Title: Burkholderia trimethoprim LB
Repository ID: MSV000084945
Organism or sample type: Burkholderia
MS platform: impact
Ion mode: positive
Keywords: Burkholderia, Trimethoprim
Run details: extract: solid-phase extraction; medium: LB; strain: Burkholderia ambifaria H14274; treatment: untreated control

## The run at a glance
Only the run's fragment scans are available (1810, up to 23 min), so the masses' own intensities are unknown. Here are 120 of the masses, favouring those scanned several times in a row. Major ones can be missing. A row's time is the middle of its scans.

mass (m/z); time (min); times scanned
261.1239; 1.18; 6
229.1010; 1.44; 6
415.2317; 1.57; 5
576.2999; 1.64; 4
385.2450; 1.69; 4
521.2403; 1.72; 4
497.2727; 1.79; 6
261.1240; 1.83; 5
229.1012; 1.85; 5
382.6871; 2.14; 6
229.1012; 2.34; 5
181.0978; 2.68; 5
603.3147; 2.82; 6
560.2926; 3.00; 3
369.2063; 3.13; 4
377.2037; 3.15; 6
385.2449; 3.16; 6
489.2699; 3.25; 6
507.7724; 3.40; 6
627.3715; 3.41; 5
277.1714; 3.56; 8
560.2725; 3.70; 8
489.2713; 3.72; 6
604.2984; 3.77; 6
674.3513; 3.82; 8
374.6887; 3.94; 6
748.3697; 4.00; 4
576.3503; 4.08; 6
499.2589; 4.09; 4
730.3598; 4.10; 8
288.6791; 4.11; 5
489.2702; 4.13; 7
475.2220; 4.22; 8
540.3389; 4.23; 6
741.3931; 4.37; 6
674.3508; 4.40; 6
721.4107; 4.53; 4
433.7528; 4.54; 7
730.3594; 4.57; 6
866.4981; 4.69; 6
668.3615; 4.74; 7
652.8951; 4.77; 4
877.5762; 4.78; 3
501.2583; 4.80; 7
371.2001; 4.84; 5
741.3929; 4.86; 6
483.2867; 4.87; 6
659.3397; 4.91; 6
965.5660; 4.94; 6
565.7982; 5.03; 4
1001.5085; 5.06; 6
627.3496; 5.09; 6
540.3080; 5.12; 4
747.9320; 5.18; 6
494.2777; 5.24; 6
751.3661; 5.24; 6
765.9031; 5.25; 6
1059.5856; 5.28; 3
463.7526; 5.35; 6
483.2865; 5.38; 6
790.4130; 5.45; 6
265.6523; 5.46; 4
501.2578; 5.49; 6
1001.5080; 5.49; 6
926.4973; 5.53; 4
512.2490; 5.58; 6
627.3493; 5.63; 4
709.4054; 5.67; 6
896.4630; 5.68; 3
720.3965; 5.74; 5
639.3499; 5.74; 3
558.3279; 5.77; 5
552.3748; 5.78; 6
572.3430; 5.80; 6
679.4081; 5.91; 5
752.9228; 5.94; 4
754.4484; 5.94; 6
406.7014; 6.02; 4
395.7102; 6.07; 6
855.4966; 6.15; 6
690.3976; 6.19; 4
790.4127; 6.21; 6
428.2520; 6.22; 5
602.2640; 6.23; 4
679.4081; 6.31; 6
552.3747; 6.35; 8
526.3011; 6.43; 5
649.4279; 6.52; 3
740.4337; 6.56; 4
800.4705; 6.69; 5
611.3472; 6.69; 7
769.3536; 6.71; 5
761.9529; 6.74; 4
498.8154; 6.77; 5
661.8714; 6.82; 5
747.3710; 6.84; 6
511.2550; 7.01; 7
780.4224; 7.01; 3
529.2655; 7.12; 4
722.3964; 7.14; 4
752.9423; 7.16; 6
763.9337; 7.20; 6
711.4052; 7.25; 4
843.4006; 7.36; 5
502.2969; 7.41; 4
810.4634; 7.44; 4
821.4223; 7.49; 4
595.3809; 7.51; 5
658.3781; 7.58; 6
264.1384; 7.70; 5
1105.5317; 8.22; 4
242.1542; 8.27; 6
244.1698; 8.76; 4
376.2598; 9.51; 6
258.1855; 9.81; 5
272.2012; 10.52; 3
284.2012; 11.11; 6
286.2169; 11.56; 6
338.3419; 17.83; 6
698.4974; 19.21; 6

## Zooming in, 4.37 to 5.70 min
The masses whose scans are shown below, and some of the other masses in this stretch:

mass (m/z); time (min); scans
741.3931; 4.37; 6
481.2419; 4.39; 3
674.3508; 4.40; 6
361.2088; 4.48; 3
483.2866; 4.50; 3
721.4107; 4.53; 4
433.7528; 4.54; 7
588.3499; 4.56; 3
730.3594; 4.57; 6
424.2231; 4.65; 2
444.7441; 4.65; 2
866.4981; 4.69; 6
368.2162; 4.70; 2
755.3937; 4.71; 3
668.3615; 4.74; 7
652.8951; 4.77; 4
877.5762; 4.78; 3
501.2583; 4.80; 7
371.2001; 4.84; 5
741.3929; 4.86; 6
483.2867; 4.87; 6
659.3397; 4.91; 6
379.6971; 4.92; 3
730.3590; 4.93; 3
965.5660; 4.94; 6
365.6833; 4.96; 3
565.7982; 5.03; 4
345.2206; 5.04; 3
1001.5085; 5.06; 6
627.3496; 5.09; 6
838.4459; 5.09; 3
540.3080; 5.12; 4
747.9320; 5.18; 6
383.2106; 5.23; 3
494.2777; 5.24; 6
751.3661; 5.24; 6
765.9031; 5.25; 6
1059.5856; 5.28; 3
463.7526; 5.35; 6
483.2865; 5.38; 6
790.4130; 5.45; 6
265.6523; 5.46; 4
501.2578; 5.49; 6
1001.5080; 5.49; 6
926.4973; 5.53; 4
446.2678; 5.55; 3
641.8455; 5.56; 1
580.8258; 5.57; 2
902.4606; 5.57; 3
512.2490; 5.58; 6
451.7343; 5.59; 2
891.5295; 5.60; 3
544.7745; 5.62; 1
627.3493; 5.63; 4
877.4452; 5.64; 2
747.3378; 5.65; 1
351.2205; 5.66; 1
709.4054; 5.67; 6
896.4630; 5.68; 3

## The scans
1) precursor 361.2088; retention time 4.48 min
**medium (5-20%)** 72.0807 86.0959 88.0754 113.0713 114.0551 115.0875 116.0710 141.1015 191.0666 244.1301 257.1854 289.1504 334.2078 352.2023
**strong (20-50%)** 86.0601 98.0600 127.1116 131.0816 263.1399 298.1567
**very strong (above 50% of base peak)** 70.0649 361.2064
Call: Small ions: 131.0816 C5H11N2O2+, 116.0710 C5H10NO2+, 115.0875 C5H11N2O+, 114.0551 C5H8NO2+, 113.0713 C5H9N2O+, 88.0754 C4H10NO+, 86.0959 C5H12N+, 86.0601 C4H8NO+, 72.0807 C4H10N+, 70.0649 C4H8N+. Often a marker: 70.0649 (proline immonium); isomers are possible. Tentative formulas, best first: C15H29N4O6+, score 0.22.

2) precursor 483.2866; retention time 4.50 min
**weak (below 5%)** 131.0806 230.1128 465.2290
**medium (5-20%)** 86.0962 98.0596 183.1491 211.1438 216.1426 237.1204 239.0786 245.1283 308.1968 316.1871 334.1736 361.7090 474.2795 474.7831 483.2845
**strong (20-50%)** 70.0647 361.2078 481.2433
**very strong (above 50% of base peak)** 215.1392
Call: Small ions: 86.0962 C5H12N+, 70.0647 C4H8N+. Often a marker: 70.0647 (proline immonium); isomers are possible.

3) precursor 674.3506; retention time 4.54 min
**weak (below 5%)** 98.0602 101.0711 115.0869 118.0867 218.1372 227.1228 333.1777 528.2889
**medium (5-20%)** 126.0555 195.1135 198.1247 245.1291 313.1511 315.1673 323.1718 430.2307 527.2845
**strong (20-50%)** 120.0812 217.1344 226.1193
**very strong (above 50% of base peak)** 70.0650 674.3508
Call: Likely CC(C)C(NC(=O)C(CO)NC(=O)C(CCC(N)=O)NC(=O)C1CCCN1C(=O)C1CCCN1C(=O)C(N)Cc1ccccc1)C(=O)O or a close isomer (C32H47N7O9, [M+H]+). (p = 0.77).
Assigned peaks: 674.3508 = C32H48N7O9+ precursor; 430.2307 = C18H32N5O7+; 333.1777 = C13H25N4O6+; 315.1673 = C13H23N4O5+; 245.1291 = C14H17N2O2+; 226.1193 = C10H16N3O3+; 217.1344 = C13H17N2O+; 198.1247 = C9H16N3O2+; 195.1135 = C10H15N2O2+; 126.0555 = C6H8NO2+; 118.0867 = C5H12NO2+; 115.0869 = C5H11N2O+; 101.0711 = C4H9N2O+; 98.0602 = C5H8NO+; 70.0650 = C4H8N+

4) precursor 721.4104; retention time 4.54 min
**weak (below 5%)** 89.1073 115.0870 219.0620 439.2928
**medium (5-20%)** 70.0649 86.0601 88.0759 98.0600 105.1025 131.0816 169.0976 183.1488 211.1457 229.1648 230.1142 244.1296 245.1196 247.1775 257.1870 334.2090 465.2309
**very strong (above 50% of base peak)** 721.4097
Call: Small ions: 169.0976 C8H13N2O2+, 131.0816 C5H11N2O2+, 115.0870 C5H11N2O+, 105.1025 C4H13N2O+, 98.0600 C5H8NO+, 89.1073 C4H13N2+, 88.0759 C4H10NO+, 86.0601 C4H8NO+, 70.0649 C4H8N+. Often a marker: 70.0649 (proline immonium); isomers are possible.

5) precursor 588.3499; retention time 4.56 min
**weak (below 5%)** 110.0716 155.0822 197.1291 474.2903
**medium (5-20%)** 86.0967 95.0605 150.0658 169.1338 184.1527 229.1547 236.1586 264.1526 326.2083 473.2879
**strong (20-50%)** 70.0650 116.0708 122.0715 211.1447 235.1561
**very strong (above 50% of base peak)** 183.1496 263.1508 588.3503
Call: C29H46N7O6+; most likely C29H45N7O6 as [M+H]+. No structure assigned. (p = 0.72).
Assigned peaks: 588.3503 = C29H46N7O6+ precursor; 263.1508 = C13H19N4O2+; 235.1561 = C12H19N4O+; 229.1547 = C11H21N2O3+; 211.1447 = C11H19N2O2+; 197.1291 = C10H17N2O2+; 169.1338 = C9H17N2O+; 155.0822 = C7H11N2O2+; 150.0658 = C7H8N3O+; 122.0715 = C6H8N3+; 116.0708 = C5H10NO2+; 110.0716 = C5H8N3+; 95.0605 = C5H7N2+; 86.0967 = C5H12N+; 70.0650 = C4H8N+

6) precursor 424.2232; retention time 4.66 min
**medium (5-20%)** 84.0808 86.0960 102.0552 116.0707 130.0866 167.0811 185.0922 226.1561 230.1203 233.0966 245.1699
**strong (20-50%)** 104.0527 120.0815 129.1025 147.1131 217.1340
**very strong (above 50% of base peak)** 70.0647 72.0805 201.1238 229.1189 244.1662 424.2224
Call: Tentative formulas, best first: C24H30N3O4+, score 0.55. If right, neutral C24H29N3O4, [M+H]+. Under C24H30N3O4+: assigned product ions: 244.1662 C11H22N3O3+, 233.0966 C17H13O+, 229.1189 C10H17N2O4+, 226.1561 C11H20N3O2+, 217.1340 C13H17N2O+, 201.1238 C9H17N2O3+, 185.0922 C8H13N2O3+, 167.0811 C8H11N2O2+, 147.1131 C6H15N2O2+, 130.0866 C6H12NO2+, 129.1025 C6H13N2O+, 116.0707 C5H10NO2+, 102.0552 C4H8NO2+, 86.0960 C5H12N+, 84.0808 C5H10N+, 72.0805 C4H10N+, 70.0647 C4H8N+.

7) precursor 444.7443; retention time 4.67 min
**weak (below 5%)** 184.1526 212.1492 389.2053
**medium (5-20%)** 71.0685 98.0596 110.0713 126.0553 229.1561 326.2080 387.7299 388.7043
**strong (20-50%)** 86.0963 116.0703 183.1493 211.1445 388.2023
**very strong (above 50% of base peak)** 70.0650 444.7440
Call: Small ions: 126.0553 C6H8NO2+, 116.0703 C5H10NO2+, 110.0713 C5H8N3+, 86.0963 C5H12N+, 70.0650 C4H8N+. Often a marker: 110.0713 (histidine immonium), 86.0963 (leucine or isoleucine immonium), 70.0650 (proline immonium); isomers are possible.

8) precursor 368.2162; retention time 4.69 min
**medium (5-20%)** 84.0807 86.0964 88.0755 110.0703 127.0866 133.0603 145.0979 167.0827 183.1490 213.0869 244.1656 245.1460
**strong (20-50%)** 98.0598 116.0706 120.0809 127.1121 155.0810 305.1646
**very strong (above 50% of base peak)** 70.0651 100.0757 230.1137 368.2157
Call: Small ions: 127.1121 C8H15O+, 127.0866 C6H11N2O+, 116.0706 C5H10NO2+, 100.0757 C5H10NO+, 88.0755 C4H10NO+, 86.0964 C5H12N+, 84.0807 C5H10N+, 70.0651 C4H8N+. Often a marker: 86.0964 (leucine or isoleucine immonium), 70.0651 (proline immonium); isomers are possible.

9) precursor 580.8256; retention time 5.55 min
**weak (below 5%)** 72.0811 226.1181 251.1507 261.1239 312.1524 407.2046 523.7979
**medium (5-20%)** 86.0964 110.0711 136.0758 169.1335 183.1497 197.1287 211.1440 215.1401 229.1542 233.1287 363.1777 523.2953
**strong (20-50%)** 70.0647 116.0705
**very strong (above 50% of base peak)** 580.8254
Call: Small ions: 136.0758 C8H10NO+, 116.0705 C5H10NO2+, 110.0711 C5H8N3+, 86.0964 C5H12N+, 72.0811 C4H10N+, 70.0647 C4H8N+. Often a marker: 136.0758 (tyrosine immonium), 110.0711 (histidine immonium), 86.0964 (leucine or isoleucine immonium); isomers are possible.

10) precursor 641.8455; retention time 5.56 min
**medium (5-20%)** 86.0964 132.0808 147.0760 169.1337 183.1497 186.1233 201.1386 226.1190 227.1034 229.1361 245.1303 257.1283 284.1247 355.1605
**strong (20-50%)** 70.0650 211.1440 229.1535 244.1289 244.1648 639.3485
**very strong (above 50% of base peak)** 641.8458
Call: Small ions: 169.1337 C9H17N2O+, 147.0760 C5H11N2O3+, 132.0808 C9H10N+, 86.0964 C5H12N+, 70.0650 C4H8N+. Often a marker: 86.0964 (leucine or isoleucine immonium), 70.0650 (proline immonium); isomers are possible.

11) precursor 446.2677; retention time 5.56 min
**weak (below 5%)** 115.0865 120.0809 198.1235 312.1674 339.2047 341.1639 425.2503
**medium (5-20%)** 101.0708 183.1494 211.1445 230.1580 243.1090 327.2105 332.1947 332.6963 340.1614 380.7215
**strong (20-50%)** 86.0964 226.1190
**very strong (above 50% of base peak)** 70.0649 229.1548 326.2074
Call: Small ions: 101.0708 C4H9N2O+, 86.0964 C5H12N+, 70.0649 C4H8N+. Often a marker: 86.0964 (leucine or isoleucine immonium), 70.0649 (proline immonium); isomers are possible.

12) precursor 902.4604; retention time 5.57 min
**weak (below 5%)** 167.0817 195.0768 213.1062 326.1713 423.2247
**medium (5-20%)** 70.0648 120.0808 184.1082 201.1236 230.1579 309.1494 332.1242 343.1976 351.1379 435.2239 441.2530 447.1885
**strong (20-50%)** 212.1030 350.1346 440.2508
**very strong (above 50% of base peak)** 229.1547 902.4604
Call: Tentatively CCC(C)C(NC(=O)C1CCCN1C(=O)C(CC(N)=O)NC(=O)C1CCCN1C(=O)C(NC(=O)C(CC(=O)O)NC(=O)C(CO)NC(=O)C(N)Cc1ccccc1)C(C)CC)C(=O)O or a related isomer (C42H63N9O13, [M+H]+). (p = 0.50).
Possible structures for C42H63N9O13 [M+H]+ (probability): CCC(C)C(NC(=O)C1CCCN1C(=O)C(CC(N)=O)NC(=O)C1CCCN1C(=O)C(NC(=O)C(CC(=O)O)NC(=O)C(CO)NC(=O)C(N)Cc1ccccc1)C(C)CC)C(=O)O 0.15; other 0.85
Assigned peaks: 902.4604 = C42H64N9O13+ precursor; 350.1346 = C16H20N3O6+; 309.1494 = C20H21O3+; 229.1547 = C11H21N2O3+; 212.1030 = C9H14N3O3+; 201.1236 = C9H17N2O3+; 195.0768 = C9H11N2O3+; 184.1082 = C8H14N3O2+; 167.0817 = C8H11N2O2+; 70.0648 = C4H8N+

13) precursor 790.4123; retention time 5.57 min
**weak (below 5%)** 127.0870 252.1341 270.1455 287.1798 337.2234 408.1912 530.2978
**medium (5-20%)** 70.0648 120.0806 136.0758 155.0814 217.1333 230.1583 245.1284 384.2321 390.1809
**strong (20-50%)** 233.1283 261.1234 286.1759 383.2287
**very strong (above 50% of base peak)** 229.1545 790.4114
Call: Likely CCC(C)C(NC(=O)C1CCCN1C(=O)CNC(=O)C1CCCN1C(=O)C(Cc1ccccc1)NC(=O)C1CCCN1C(=O)C(N)Cc1ccc(O)cc1)C(=O)O or a close isomer (C41H55N7O9, [M+H]+). (p = 0.73).
Assigned peaks: 790.4114 = C41H56N7O9+ precursor; 530.2978 = C27H40N5O6+; 408.1912 = C23H26N3O4+; 390.1809 = C23H24N3O3+; 286.1759 = C13H24N3O4+; 261.1234 = C14H17N2O3+; 252.1341 = C12H18N3O3+; 245.1284 = C14H17N2O2+; 233.1283 = C13H17N2O2+; 229.1545 = C11H21N2O3+; 217.1333 = C13H17N2O+; 155.0814 = C7H11N2O2+; 136.0758 = C8H10NO+; 127.0870 = C6H11N2O+; 70.0648 = C4H8N+

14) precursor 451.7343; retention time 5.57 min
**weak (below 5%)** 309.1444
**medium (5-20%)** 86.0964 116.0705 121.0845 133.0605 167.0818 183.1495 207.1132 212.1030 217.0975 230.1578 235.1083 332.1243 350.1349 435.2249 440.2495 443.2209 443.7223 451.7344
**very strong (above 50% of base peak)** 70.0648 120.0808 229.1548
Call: Small ions: 167.0818 C8H11N2O2+, 116.0705 C5H10NO2+, 86.0964 C5H12N+, 70.0648 C4H8N+. Often a marker: 86.0964 (leucine or isoleucine immonium), 70.0648 (proline immonium); isomers are possible.

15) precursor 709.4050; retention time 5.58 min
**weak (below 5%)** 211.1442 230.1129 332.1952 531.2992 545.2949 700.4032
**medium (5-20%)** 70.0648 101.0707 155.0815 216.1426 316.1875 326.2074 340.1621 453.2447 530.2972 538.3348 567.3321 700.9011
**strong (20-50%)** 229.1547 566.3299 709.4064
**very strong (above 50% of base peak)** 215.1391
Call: Small ions: 155.0815 C7H11N2O2+, 101.0707 C4H9N2O+, 70.0648 C4H8N+. Often a marker: 70.0648 (proline immonium); isomers are possible.

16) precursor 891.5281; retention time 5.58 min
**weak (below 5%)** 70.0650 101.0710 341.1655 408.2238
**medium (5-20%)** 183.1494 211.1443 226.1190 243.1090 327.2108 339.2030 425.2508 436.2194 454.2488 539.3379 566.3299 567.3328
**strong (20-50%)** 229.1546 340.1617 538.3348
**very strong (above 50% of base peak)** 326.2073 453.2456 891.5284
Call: Tentatively CCC(C)C(NC(=O)C(CC(N)=O)NC(=O)C(CCC(N)=O)NC(=O)C1CCCN1C(=O)C(N)CC(C)C)C(=O)N1CCCC1C(=O)N1CCCC1C(=O)NC(CC(C)C)C(=O)O or a related isomer (C42H70N10O11, [M+H]+). (p = 0.52).
Possible structures for C42H70N10O11 [M+H]+ (probability): CCC(C)C(NC(=O)C(CC(N)=O)NC(=O)C(CCC(N)=O)NC(=O)C1CCCN1C(=O)C(N)CC(C)C)C(=O)N1CCCC1C(=O)N1CCCC1C(=O)NC(CC(C)C)C(=O)O 0.14; other 0.86
Assigned peaks: 891.5284 = C42H71N10O11+ precursor; 326.2073 = C16H28N3O4+; 243.1090 = C9H15N4O4+; 229.1546 = C11H21N2O3+; 226.1190 = C10H16N3O3+; 211.1443 = C11H19N2O2+; 101.0710 = C4H9N2O+; 70.0650 = C4H8N+

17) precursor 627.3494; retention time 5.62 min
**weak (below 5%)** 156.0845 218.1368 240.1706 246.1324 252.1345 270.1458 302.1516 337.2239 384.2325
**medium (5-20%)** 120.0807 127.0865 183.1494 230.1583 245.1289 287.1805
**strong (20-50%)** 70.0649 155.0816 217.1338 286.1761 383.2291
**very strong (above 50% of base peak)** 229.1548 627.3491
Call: Likely Isoleucine, L-prolyl-phenylalanyl-prolylglycyl-prolyl-, CCC(C)C(NC(=O)C1CCCN1C(=O)CNC(=O)C1CCCN1C(=O)C(Cc1ccccc1)NC(=O)C1CCCN1)C(=O)O or a close isomer (C32H46N6O7, [M+H]+). (p = 0.70).
Assigned peaks: 627.3491 = C32H47N6O7+ precursor; 383.2291 = C18H31N4O5+; 286.1761 = C13H24N3O4+; 270.1458 = C12H20N3O4+; 252.1345 = C12H18N3O3+; 245.1289 = C14H17N2O2+; 229.1548 = C11H21N2O3+; 217.1338 = C13H17N2O+; 155.0816 = C7H11N2O2+; 127.0865 = C6H11N2O+; 70.0649 = C4H8N+

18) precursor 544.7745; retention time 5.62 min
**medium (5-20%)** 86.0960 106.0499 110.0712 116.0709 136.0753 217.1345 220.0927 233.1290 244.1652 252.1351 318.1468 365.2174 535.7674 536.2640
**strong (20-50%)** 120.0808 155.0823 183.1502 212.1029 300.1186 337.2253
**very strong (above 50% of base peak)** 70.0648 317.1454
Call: Small ions: 116.0709 C5H10NO2+, 110.0712 C5H8N3+, 106.0499 C3H8NO3+, 86.0960 C5H12N+, 70.0648 C4H8N+. Often a marker: 110.0712 (histidine immonium), 70.0648 (proline immonium); isomers are possible.

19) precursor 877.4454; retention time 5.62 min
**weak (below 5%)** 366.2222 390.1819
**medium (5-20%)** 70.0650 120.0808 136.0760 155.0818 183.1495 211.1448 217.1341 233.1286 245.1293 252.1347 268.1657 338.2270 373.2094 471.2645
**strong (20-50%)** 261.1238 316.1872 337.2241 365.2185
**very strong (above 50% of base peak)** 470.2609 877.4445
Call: C44H61N8O11+; most likely C44H60N8O11 as [M+H]+. No structure assigned. (p = 0.73).
Assigned peaks: 877.4445 = C44H61N8O11+ precursor; 337.2241 = C17H29N4O3+; 268.1657 = C13H22N3O3+; 261.1238 = C14H17N2O3+; 252.1347 = C12H18N3O3+; 245.1293 = C14H17N2O2+; 233.1286 = C13H17N2O2+; 217.1341 = C13H17N2O+; 211.1448 = C11H19N2O2+; 155.0818 = C7H11N2O2+; 136.0760 = C8H10NO+; 70.0650 = C4H8N+

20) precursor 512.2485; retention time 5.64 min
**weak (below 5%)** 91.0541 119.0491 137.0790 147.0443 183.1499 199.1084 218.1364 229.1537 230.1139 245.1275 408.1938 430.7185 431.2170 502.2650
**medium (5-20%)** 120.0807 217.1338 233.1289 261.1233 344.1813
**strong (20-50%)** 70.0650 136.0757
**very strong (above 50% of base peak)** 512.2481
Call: Small ions: 136.0757 C8H10NO+, 91.0541 C7H7+, 70.0650 C4H8N+. Often a marker: 136.0757 (tyrosine immonium), 70.0650 (proline immonium); isomers are possible.

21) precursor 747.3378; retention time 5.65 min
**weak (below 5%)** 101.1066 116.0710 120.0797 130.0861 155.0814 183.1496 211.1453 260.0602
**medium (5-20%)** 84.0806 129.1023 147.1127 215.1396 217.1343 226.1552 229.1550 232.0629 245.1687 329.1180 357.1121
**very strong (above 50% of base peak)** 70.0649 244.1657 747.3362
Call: Small ions: 147.1127 C6H15N2O2+, 129.1023 C6H13N2O+, 84.0806 C5H10N+, 70.0649 C4H8N+. Often a marker: 70.0649 (proline immonium); isomers are possible.

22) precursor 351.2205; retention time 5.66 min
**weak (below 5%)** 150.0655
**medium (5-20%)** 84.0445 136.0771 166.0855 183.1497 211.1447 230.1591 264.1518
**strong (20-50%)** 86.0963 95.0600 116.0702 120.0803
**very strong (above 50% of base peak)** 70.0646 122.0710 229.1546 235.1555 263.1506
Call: Small ions: 122.0710 C6H8N3+, 116.0702 C5H10NO2+, 95.0600 C5H7N2+, 86.0963 C5H12N+, 84.0445 C4H6NO+, 70.0646 C4H8N+. Often a marker: 86.0963 (leucine or isoleucine immonium), 70.0646 (proline immonium); isomers are possible.

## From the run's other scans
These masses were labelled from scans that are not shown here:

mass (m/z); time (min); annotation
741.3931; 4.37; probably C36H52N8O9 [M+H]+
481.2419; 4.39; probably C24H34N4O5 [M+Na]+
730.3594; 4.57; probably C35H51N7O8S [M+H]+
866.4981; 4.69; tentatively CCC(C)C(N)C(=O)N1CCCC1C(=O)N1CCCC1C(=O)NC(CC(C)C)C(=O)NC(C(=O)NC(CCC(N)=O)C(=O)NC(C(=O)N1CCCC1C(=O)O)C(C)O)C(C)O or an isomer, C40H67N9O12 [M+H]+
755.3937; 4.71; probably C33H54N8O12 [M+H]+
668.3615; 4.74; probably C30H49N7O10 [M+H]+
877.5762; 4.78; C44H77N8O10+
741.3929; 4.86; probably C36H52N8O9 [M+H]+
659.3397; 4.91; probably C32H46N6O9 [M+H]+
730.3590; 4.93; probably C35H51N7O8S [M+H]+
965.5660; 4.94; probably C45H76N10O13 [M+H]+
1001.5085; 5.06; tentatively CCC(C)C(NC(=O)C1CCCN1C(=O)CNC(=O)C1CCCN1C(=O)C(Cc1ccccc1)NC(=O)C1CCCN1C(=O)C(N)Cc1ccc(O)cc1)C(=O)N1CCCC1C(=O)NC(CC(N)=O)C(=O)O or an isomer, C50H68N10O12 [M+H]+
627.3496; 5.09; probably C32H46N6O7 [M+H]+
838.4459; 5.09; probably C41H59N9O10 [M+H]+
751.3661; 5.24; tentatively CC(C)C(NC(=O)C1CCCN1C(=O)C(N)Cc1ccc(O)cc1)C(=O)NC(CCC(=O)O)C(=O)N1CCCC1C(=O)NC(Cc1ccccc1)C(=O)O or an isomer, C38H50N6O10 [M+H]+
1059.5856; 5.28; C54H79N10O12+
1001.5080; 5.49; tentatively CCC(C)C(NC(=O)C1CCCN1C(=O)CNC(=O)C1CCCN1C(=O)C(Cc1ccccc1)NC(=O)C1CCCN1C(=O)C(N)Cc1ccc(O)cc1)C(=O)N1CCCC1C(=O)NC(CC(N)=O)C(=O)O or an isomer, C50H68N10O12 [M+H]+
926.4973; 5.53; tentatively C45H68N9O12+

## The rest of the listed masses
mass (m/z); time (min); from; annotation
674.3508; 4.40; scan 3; likely CC(C)C(NC(=O)C(CO)NC(=O)C(CCC(N)=O)NC(=O)C1CCCN1C(=O)C1CCCN1C(=O)C(N)Cc1ccccc1)C(=O)O or an isomer, C32H47N7O9 [M+H]+
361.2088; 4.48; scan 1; unlabelled
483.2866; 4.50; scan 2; unlabelled
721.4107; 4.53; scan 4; unlabelled
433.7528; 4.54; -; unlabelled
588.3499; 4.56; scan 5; probably C29H45N7O6 [M+H]+
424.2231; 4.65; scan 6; unlabelled
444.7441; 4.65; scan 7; unlabelled
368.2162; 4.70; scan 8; unlabelled
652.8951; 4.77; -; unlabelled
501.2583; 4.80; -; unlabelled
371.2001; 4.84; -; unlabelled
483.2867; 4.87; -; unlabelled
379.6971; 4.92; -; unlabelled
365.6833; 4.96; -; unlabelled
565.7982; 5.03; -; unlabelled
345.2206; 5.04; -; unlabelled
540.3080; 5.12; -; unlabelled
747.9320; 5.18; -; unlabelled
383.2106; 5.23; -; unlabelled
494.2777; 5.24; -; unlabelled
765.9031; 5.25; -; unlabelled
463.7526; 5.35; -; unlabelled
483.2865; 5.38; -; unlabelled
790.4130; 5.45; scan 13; likely CCC(C)C(NC(=O)C1CCCN1C(=O)CNC(=O)C1CCCN1C(=O)C(Cc1ccccc1)NC(=O)C1CCCN1C(=O)C(N)Cc1ccc(O)cc1)C(=O)O or an isomer, C41H55N7O9 [M+H]+
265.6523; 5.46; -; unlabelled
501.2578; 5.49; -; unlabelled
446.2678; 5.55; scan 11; unlabelled
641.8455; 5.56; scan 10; unlabelled
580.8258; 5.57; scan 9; unlabelled
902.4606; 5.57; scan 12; tentatively CCC(C)C(NC(=O)C1CCCN1C(=O)C(CC(N)=O)NC(=O)C1CCCN1C(=O)C(NC(=O)C(CC(=O)O)NC(=O)C(CO)NC(=O)C(N)Cc1ccccc1)C(C)CC)C(=O)O or an isomer, C42H63N9O13 [M+H]+
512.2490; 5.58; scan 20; unlabelled
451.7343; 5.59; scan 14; unlabelled
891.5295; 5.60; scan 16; tentatively CCC(C)C(NC(=O)C(CC(N)=O)NC(=O)C(CCC(N)=O)NC(=O)C1CCCN1C(=O)C(N)CC(C)C)C(=O)N1CCCC1C(=O)N1CCCC1C(=O)NC(CC(C)C)C(=O)O or an isomer, C42H70N10O11 [M+H]+
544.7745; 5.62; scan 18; unlabelled
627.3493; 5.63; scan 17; likely Isoleucine, L-prolyl-phenylalanyl-prolylglycyl-prolyl- or an isomer, C32H46N6O7 [M+H]+
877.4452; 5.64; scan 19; probably C44H60N8O11 [M+H]+
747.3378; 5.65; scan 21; unlabelled
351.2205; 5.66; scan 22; unlabelled
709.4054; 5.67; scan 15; unlabelled
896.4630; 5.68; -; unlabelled